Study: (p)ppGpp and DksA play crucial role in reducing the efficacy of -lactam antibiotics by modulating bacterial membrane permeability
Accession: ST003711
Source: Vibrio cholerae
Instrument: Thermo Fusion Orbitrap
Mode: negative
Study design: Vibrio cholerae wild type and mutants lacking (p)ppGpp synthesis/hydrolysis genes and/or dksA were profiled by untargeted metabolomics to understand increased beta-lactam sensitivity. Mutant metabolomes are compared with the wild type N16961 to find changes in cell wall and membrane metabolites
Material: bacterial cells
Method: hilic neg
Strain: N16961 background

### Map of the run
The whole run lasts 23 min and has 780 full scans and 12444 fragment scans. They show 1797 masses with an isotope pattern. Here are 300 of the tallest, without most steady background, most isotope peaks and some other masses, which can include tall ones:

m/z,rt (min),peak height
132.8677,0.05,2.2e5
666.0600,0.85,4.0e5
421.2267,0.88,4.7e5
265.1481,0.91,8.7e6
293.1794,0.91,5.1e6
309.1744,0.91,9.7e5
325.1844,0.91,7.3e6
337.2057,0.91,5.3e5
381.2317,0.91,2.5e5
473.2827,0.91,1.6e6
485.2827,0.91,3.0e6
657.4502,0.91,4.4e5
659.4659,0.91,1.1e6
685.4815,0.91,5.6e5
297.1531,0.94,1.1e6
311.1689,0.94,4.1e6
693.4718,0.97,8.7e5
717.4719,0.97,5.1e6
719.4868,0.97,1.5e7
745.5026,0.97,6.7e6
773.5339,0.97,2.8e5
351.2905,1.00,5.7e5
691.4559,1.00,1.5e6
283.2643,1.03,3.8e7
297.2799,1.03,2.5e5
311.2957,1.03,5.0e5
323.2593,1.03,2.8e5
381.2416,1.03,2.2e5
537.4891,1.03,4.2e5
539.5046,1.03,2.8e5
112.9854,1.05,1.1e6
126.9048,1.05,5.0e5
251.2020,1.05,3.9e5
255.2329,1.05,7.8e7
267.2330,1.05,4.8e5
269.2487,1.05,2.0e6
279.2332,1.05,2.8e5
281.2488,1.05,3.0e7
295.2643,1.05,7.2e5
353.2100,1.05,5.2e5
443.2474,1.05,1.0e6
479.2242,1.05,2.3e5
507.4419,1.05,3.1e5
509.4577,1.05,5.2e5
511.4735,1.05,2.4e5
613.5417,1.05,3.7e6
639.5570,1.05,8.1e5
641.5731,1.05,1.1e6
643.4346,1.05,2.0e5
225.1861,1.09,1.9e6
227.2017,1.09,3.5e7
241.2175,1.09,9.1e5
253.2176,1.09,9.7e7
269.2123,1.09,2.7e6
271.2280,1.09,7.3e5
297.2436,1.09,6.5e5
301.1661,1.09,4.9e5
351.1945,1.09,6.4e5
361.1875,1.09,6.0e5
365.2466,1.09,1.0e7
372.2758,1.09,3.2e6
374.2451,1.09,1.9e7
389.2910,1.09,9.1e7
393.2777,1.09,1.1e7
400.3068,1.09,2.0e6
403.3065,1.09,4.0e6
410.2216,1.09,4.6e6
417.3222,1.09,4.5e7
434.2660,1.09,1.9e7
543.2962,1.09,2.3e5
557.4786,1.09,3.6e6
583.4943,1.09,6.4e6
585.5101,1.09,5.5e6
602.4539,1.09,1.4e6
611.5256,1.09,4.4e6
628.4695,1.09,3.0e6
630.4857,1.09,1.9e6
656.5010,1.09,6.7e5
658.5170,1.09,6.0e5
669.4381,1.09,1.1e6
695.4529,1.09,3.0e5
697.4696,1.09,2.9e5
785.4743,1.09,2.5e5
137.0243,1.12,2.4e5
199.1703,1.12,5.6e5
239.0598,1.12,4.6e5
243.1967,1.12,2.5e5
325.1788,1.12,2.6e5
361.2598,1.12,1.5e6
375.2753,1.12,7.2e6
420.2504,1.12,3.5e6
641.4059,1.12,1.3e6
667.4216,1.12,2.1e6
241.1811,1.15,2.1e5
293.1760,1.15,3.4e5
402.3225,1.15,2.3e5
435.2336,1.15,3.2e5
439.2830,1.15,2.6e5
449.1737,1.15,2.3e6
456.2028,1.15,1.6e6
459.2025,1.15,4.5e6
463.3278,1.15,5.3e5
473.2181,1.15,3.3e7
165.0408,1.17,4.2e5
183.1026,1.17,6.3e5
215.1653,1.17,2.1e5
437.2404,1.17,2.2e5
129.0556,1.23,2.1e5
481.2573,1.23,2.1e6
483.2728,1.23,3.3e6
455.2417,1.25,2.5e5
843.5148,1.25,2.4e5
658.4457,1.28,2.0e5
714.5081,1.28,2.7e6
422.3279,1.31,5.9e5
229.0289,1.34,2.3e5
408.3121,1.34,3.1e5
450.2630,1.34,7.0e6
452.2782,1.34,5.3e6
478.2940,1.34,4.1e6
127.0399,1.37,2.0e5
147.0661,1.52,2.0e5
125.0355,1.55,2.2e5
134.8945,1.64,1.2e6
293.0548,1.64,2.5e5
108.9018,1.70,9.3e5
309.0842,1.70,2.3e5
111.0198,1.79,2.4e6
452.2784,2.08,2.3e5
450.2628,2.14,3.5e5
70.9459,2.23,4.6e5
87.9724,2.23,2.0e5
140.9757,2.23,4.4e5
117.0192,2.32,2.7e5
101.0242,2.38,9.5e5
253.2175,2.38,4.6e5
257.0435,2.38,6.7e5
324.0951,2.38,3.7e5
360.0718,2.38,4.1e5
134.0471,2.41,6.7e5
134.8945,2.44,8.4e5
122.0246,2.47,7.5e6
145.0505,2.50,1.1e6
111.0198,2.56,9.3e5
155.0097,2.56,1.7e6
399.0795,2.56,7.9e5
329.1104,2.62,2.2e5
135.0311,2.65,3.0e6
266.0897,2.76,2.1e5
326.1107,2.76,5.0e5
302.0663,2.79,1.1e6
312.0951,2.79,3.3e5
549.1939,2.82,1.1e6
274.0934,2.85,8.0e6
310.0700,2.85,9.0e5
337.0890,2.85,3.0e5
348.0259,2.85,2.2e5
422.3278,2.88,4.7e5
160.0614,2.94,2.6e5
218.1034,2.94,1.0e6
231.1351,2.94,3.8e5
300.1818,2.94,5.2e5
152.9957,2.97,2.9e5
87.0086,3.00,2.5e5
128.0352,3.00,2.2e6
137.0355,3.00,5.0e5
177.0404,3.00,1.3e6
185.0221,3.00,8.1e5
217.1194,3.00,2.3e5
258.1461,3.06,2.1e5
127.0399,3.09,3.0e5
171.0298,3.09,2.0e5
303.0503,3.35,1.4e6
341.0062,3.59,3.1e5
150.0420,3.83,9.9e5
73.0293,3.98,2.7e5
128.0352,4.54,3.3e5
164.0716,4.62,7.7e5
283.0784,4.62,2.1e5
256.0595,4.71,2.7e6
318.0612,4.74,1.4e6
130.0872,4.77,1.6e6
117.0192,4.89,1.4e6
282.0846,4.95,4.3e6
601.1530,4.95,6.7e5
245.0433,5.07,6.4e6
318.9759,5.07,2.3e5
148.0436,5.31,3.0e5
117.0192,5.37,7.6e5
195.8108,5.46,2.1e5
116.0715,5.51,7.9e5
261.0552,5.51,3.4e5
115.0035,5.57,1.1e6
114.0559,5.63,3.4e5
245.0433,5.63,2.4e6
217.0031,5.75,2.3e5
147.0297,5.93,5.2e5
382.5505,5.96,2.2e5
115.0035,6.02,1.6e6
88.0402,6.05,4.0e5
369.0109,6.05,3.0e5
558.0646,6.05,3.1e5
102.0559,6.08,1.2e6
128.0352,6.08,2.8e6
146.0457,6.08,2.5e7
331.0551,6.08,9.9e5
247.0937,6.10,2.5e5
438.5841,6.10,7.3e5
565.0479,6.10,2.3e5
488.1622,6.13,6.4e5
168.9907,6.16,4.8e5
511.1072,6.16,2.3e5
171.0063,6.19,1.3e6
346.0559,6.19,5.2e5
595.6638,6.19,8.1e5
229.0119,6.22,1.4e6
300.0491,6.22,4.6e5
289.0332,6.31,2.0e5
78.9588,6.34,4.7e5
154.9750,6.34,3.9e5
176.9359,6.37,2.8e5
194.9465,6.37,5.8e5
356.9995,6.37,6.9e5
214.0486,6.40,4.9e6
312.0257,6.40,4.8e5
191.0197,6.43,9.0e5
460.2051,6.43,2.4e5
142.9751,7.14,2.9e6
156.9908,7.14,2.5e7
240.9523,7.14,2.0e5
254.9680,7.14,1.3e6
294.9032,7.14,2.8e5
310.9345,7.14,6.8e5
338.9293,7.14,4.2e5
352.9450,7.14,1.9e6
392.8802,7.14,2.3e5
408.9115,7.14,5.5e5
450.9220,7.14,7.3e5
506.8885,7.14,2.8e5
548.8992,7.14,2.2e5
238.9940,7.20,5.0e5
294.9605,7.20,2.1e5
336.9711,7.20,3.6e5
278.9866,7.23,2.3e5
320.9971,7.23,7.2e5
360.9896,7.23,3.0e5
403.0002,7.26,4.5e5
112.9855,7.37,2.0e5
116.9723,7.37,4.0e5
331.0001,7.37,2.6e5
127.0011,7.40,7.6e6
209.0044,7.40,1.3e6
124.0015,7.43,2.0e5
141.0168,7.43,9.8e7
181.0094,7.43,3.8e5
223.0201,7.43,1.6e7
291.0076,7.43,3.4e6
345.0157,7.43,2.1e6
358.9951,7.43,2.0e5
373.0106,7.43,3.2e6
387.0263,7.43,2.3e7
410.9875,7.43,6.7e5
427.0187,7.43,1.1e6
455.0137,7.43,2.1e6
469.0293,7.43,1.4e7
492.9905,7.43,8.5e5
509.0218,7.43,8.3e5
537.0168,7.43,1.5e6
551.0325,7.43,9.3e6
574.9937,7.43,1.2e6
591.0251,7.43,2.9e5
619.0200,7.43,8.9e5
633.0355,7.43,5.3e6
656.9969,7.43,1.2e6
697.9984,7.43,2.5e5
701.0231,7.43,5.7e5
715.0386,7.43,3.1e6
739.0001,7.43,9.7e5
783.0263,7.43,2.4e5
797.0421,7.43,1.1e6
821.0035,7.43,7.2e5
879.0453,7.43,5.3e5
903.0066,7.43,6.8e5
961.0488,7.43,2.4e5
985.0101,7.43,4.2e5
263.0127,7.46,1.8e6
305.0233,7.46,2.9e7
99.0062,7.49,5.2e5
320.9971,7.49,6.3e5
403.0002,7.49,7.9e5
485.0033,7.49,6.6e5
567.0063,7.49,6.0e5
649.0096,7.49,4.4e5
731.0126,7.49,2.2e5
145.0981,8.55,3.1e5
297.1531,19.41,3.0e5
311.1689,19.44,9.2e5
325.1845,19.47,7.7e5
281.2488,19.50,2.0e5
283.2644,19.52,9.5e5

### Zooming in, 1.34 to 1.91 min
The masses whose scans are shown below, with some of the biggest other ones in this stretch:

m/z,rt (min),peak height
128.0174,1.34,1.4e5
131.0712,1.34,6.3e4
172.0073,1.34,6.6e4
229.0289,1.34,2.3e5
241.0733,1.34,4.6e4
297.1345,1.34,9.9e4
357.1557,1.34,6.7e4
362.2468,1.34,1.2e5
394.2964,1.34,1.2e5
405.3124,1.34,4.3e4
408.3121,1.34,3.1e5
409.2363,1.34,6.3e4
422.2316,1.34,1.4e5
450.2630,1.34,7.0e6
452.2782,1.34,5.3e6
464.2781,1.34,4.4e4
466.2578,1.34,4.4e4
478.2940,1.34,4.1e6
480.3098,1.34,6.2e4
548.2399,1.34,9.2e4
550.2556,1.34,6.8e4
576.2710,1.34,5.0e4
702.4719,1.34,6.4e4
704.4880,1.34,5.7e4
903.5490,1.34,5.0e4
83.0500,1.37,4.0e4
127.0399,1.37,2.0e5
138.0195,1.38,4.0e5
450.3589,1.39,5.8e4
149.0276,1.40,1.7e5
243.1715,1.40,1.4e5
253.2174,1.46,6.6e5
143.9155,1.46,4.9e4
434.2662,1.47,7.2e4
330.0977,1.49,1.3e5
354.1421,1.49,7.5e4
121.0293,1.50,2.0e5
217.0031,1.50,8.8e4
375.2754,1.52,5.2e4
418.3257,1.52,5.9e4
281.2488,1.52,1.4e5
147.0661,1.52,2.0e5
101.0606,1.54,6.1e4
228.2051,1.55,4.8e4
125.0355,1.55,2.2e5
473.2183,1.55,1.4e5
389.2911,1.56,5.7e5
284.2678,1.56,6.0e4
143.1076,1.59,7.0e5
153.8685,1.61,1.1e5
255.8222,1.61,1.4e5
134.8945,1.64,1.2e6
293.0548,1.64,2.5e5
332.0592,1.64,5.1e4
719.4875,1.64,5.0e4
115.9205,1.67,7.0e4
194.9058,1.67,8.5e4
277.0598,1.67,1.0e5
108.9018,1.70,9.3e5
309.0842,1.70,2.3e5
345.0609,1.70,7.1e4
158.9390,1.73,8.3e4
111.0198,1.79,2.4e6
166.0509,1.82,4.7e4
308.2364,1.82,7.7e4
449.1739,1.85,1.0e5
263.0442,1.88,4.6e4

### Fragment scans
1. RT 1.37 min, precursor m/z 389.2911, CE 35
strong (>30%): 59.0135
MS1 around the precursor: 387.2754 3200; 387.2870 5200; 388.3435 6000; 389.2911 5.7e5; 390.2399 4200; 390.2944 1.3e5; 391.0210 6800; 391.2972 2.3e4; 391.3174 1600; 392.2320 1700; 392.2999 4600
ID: Best ion formula, uncertain: C21H41O6-. (p = 0.82)

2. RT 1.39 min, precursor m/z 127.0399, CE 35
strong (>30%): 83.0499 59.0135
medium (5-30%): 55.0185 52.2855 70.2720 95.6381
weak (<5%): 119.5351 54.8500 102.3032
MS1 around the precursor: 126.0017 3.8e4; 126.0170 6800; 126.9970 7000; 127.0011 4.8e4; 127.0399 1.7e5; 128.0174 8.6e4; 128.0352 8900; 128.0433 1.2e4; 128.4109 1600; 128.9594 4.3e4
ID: Best ion formula, uncertain: C6H7O3-. (p = 0.62)

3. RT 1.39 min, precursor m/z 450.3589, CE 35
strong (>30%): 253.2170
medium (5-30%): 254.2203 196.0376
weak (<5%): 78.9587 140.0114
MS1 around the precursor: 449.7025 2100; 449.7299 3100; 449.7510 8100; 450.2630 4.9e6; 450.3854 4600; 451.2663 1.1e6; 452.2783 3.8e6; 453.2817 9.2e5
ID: Ion formula C27H48NO4-; adduct and structure open. A better scan would help confirm this. (p = 0.94) The spectrum may be mixed.

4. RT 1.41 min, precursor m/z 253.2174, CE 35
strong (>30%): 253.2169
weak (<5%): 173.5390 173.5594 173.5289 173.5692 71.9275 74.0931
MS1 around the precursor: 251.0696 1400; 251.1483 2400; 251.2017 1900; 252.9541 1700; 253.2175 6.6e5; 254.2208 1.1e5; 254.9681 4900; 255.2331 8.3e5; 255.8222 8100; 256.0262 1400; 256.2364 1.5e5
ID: Best ion formula, uncertain: C16H29O2-. A better scan would help confirm this.

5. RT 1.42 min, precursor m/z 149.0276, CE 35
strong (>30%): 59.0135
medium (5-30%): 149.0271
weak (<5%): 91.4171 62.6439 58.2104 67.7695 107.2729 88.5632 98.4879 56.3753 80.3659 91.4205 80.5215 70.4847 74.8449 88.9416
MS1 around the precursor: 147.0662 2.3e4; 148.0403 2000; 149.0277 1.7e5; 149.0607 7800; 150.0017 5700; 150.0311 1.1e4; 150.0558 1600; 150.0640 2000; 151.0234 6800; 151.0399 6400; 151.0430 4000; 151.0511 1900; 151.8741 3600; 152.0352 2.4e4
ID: Ion C5H9O3S-, likely [M-H]- of C5H10O3S; structure open. A better scan would help confirm this. (p = 0.84)

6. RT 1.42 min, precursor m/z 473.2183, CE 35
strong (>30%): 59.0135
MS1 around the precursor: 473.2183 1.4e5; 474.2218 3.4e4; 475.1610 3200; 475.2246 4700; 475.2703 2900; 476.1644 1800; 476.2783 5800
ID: Best ion formula, uncertain: C26H33O8-. (p = 0.54)

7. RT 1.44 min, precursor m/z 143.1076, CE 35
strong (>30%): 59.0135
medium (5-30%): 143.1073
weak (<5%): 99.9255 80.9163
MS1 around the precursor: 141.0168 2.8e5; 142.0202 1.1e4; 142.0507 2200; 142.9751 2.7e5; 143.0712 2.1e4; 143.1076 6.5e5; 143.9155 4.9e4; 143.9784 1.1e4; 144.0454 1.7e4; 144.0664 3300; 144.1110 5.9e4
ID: Ion C8H15O2-, likely [M-H]- of C8H16O2; structure open. (p = 0.79).
Ranked candidates for C8H16O2 [M-H]-:
Hexyl acetate, CCCCCCOC(C)=O: 0.09
octanoate, CCCCCCCC(=O)O: 0.09
none of these: 0.82

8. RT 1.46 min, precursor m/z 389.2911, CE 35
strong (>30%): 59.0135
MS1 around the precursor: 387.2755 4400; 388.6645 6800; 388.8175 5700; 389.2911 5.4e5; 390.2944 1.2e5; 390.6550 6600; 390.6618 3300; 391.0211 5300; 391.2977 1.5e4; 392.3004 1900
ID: Ion formula C21H41O6-; adduct and structure open. A better scan would help confirm this. (p = 0.96)

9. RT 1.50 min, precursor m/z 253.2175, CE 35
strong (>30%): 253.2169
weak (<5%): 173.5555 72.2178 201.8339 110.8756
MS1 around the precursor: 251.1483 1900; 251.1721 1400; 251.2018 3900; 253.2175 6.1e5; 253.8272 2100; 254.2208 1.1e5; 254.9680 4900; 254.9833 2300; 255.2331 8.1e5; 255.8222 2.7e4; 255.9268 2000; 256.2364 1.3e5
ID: Best ion formula, uncertain: C16H29O2-. A better scan would help confirm this.

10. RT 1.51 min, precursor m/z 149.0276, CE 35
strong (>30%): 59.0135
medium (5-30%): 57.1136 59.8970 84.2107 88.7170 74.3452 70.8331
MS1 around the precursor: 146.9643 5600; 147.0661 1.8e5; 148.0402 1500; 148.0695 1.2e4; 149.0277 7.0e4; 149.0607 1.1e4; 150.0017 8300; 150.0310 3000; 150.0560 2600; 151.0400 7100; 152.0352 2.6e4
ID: Ion C5H9O3S-, likely [M-H]- of C5H10O3S; structure open. A better scan would help confirm this. (p = 0.83)

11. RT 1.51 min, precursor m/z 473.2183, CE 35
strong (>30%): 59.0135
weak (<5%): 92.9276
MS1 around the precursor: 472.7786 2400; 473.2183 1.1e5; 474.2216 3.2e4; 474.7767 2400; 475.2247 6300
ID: Best ion formula, uncertain: C26H33O8-. A better scan would help confirm this. (p = 0.71)

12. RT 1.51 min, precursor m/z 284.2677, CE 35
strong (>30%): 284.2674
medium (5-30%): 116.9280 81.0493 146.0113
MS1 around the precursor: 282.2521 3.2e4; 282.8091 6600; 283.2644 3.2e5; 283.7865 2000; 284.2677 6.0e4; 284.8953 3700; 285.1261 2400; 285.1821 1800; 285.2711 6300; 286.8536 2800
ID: Best ion formula, uncertain: C18H35O2-. The selected precursor is its M+1 isotope peak.

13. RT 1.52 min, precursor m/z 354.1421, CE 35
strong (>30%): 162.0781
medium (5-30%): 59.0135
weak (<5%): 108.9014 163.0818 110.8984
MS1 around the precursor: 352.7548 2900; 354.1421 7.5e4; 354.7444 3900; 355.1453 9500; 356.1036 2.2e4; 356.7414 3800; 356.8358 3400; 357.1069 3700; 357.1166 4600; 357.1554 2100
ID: Ion C14H20N5O6-, likely [M+CH3COO]- of C12H17N5O4; structure open. (p = 0.75).
Ranked candidates for C12H17N5O4 [M+CH3COO]-:
N6,N6-Dimethyladenosine, CN(C)c1ncnc2c1ncn2C1OC(CO)C(O)C1O: 0.18
n6-ethyladenosine, CCNc1ncnc2c1ncn2C1OC(CO)C(O)C1O: 0.04
none of these: 0.78

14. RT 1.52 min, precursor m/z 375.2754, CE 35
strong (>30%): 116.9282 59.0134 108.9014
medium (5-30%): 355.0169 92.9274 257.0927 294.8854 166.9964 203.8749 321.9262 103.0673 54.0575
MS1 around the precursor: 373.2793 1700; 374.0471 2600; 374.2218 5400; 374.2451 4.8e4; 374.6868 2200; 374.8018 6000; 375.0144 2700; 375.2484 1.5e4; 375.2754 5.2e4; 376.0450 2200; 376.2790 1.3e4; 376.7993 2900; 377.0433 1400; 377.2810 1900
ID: Ion formula C20H39O6-; adduct and structure open. A better scan would help confirm this. Some main peaks are unassigned, so the spectrum may be mixed.

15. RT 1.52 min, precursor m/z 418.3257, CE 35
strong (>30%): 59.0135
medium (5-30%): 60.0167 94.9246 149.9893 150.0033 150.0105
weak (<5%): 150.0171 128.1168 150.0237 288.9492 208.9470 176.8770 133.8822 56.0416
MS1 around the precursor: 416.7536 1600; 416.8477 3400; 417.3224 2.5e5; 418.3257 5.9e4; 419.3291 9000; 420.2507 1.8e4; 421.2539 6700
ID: Ion formula C23H45O6-; adduct and structure open. The selected precursor is its M+1 isotope peak. (p = 0.96)

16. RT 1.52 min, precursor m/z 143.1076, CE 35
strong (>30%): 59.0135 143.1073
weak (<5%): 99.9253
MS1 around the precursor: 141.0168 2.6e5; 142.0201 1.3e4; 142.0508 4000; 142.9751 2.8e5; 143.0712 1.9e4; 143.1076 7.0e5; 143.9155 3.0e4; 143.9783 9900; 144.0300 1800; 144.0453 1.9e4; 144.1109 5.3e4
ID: Ion C8H15O2-, likely [M-H]- of C8H16O2; structure open. (p = 0.74).
Ranked candidates for C8H16O2 [M-H]-:
Hexyl acetate, CCCCCCOC(C)=O: 0.25
none of these: 0.75

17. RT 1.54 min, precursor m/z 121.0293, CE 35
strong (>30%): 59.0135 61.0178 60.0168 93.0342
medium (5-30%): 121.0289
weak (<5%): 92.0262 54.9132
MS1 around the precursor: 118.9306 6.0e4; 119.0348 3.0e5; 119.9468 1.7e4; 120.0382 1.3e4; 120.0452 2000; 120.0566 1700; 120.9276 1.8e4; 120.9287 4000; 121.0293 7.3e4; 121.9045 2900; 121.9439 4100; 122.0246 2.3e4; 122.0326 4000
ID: Ion C7H5O2-, likely [M-H]- of C7H6O2; structure open.

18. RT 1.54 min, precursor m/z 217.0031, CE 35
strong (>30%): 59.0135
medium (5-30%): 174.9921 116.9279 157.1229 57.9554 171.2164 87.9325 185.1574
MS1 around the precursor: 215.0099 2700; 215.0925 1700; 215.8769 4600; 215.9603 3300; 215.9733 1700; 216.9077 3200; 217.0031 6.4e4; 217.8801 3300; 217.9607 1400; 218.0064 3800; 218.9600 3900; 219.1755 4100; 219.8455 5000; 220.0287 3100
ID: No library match. Tentative formulas, best first: C4H11O6P2- 0.10. Losses from the precursor: C2H2O to 174.9921.

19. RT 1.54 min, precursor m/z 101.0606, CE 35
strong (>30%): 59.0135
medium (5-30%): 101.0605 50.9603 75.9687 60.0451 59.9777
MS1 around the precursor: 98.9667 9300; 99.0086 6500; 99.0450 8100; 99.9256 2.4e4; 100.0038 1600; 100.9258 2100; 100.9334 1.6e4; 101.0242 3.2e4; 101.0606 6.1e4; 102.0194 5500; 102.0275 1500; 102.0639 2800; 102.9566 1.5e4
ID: Ion formula C5H9O2-; adduct and structure open. A better scan would help confirm this. (p = 0.92).
Ranked candidates for C5H10O2 [M-H]-:
Propyl acetate, CCCOC(C)=O: 0.14
Isopropyl acetate, CC(=O)OC(C)C: 0.09
Methyl isobutyrate, COC(=O)C(C)C: 0.04
isovalerate, CC(C)CC(=O)O: 0.04
pent-4-ene-2,2-diol, C=CCC(C)(O)O: 0.03
none of these: 0.66

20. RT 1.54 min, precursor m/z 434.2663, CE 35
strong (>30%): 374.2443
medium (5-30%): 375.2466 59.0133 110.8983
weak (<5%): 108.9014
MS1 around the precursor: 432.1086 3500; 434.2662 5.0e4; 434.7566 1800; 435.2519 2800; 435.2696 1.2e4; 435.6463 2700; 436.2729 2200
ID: Ion C23H36N3O5-, likely [M+CH3COO]- of C21H33N3O3; structure open. (p = 0.78). Class: Benzene and substituted derivatives.
Ranked candidates for C21H33N3O3 [M+CH3COO]-:
CC(C)(C)C(=O)Nc1cc(NC(=O)C(C)(C)C)cc(NC(=O)C(C)(C)C)c1: 0.31
N-[3,5-bis(3-methylbutanoylamino)phenyl]-3-methylbutanamide, CC(C)CC(=O)Nc1cc(NC(=O)CC(C)C)cc(NC(=O)CC(C)C)c1: 0.04
none of these: 0.65

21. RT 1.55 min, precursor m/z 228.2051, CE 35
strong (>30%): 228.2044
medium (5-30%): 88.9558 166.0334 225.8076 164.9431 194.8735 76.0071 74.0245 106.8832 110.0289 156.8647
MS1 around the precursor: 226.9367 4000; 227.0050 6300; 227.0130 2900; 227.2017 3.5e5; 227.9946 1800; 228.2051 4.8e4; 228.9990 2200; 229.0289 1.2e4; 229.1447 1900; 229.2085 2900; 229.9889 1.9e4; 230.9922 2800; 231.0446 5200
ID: Ion formula C14H27O2-; adduct and structure open. The selected precursor is its M+1 isotope peak.

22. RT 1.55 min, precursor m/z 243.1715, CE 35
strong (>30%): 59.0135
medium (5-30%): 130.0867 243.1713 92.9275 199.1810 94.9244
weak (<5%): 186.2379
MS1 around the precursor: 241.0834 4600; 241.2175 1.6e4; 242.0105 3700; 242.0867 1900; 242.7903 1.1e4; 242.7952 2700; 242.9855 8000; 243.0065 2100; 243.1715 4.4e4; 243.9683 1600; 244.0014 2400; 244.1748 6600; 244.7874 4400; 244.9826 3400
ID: Ion C12H23N2O3-, likely [M-H]- of C12H24N2O3; structure open. (p = 0.70)

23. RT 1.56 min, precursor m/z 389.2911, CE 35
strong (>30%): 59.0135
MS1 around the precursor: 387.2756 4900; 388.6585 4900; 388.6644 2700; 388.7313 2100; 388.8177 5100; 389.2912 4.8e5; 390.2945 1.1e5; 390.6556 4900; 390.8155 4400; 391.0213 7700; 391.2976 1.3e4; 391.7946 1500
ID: Best ion formula, uncertain: C21H41O6-. (p = 0.75)

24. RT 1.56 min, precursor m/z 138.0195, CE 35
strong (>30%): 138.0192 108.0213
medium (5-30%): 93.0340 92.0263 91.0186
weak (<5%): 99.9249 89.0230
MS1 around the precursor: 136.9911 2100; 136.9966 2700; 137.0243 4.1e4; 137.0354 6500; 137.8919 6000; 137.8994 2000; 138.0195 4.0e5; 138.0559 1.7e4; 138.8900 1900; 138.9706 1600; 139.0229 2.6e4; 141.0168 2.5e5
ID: Ion C6H4NO3-, likely [M-H]- of C6H5NO3; structure open.

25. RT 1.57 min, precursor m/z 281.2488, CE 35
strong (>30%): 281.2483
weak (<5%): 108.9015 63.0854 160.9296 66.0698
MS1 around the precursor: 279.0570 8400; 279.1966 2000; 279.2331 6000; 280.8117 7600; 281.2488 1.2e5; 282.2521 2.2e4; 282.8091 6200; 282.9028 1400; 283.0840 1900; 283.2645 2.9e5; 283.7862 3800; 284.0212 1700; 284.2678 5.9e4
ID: Best ion formula, uncertain: C18H33O2-. May be an in-source fragment.

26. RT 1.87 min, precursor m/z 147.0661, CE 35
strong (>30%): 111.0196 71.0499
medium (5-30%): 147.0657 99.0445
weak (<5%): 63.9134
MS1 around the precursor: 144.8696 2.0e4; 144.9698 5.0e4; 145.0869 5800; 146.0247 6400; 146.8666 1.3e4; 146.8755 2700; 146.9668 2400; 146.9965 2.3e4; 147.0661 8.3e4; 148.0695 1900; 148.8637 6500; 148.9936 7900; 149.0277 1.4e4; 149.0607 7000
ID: Ion formula C6H11O4-; adduct and structure open. Some main peaks are unassigned, so the spectrum may be mixed.

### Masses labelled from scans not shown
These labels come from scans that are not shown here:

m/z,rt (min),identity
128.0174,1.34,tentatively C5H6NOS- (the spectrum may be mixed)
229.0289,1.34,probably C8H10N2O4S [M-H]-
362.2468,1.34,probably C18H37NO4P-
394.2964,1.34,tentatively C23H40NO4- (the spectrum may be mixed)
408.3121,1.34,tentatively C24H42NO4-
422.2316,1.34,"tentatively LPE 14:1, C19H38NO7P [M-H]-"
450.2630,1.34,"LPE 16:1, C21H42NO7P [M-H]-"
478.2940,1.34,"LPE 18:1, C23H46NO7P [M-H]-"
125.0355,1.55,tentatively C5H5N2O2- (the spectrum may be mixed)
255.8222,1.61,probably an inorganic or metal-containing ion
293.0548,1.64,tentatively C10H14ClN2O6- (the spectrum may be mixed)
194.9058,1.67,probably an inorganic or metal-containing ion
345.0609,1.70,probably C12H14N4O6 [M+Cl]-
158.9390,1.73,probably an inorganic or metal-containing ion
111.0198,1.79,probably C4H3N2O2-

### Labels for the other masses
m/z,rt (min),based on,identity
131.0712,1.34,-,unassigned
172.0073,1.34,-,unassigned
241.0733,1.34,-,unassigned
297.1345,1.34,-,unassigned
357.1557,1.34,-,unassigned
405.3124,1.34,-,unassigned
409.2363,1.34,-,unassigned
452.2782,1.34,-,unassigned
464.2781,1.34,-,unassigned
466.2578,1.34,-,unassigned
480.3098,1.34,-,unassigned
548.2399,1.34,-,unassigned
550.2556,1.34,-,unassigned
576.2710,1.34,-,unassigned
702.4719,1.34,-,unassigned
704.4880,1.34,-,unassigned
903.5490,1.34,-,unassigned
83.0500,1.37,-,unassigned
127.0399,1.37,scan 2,tentatively C6H7O3-
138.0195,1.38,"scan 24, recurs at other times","probably C6H5NO3 [M-H]- (perhaps background, or a peak's tail)"
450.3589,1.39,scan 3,probably C27H48NO4- (the spectrum may be mixed)
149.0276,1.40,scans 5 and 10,probably C5H10O3S [M-H]-
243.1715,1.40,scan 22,probably C12H24N2O3 [M-H]-
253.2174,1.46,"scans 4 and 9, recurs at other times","tentatively C16H29O2- (perhaps background, or a peak's tail)"
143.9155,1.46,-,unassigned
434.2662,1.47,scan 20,probably C21H33N3O3 [M+CH3COO]-
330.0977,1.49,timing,probably [M+Cl]- of the molecule that gives 354.1421 (C12H17N5O4)
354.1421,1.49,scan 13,probably C12H17N5O4 [M+CH3COO]-
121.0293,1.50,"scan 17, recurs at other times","probably C7H6O2 [M-H]- (perhaps background, or a peak's tail)"
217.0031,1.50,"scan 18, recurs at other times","unassigned (perhaps background, or a peak's tail)"
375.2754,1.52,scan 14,probably C20H39O6- (the spectrum may be mixed)
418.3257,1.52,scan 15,perhaps an isotope peak of C23H45O6-
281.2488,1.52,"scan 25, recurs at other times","tentatively C18H33O2- (perhaps background, or a peak's tail)"
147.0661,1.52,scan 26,probably C6H11O4- (the spectrum may be mixed)
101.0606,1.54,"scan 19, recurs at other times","probably C5H9O2- (perhaps background, or a peak's tail)"
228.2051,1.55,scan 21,perhaps an isotope peak of C14H27O2-
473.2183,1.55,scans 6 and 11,tentatively C26H33O8-
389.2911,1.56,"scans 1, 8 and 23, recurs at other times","tentatively C21H41O6- (perhaps background, or a peak's tail)"
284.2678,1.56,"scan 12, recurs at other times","perhaps an isotope peak of C18H35O2- (perhaps background, or a peak's tail)"
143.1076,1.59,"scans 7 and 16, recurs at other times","probably C8H16O2 [M-H]- (perhaps background, or a peak's tail)"
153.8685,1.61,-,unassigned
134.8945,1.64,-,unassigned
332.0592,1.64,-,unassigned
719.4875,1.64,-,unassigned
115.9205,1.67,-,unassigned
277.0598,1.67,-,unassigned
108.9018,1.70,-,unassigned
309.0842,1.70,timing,probably [M-H]- of the molecule that gives 345.0609 (C12H14N4O6)
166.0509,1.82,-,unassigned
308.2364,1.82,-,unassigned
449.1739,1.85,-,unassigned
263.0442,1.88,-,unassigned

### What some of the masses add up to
- At 1.49 min, 2 masses probably come from one molecule, C12H17N5O4: 354.1421 [M+CH3COO]- and 330.0977 [M+Cl]-.
- At 1.70 min, 2 masses probably come from one molecule, C12H14N4O6: 345.0609 [M+Cl]- and 309.0842 [M-H]-.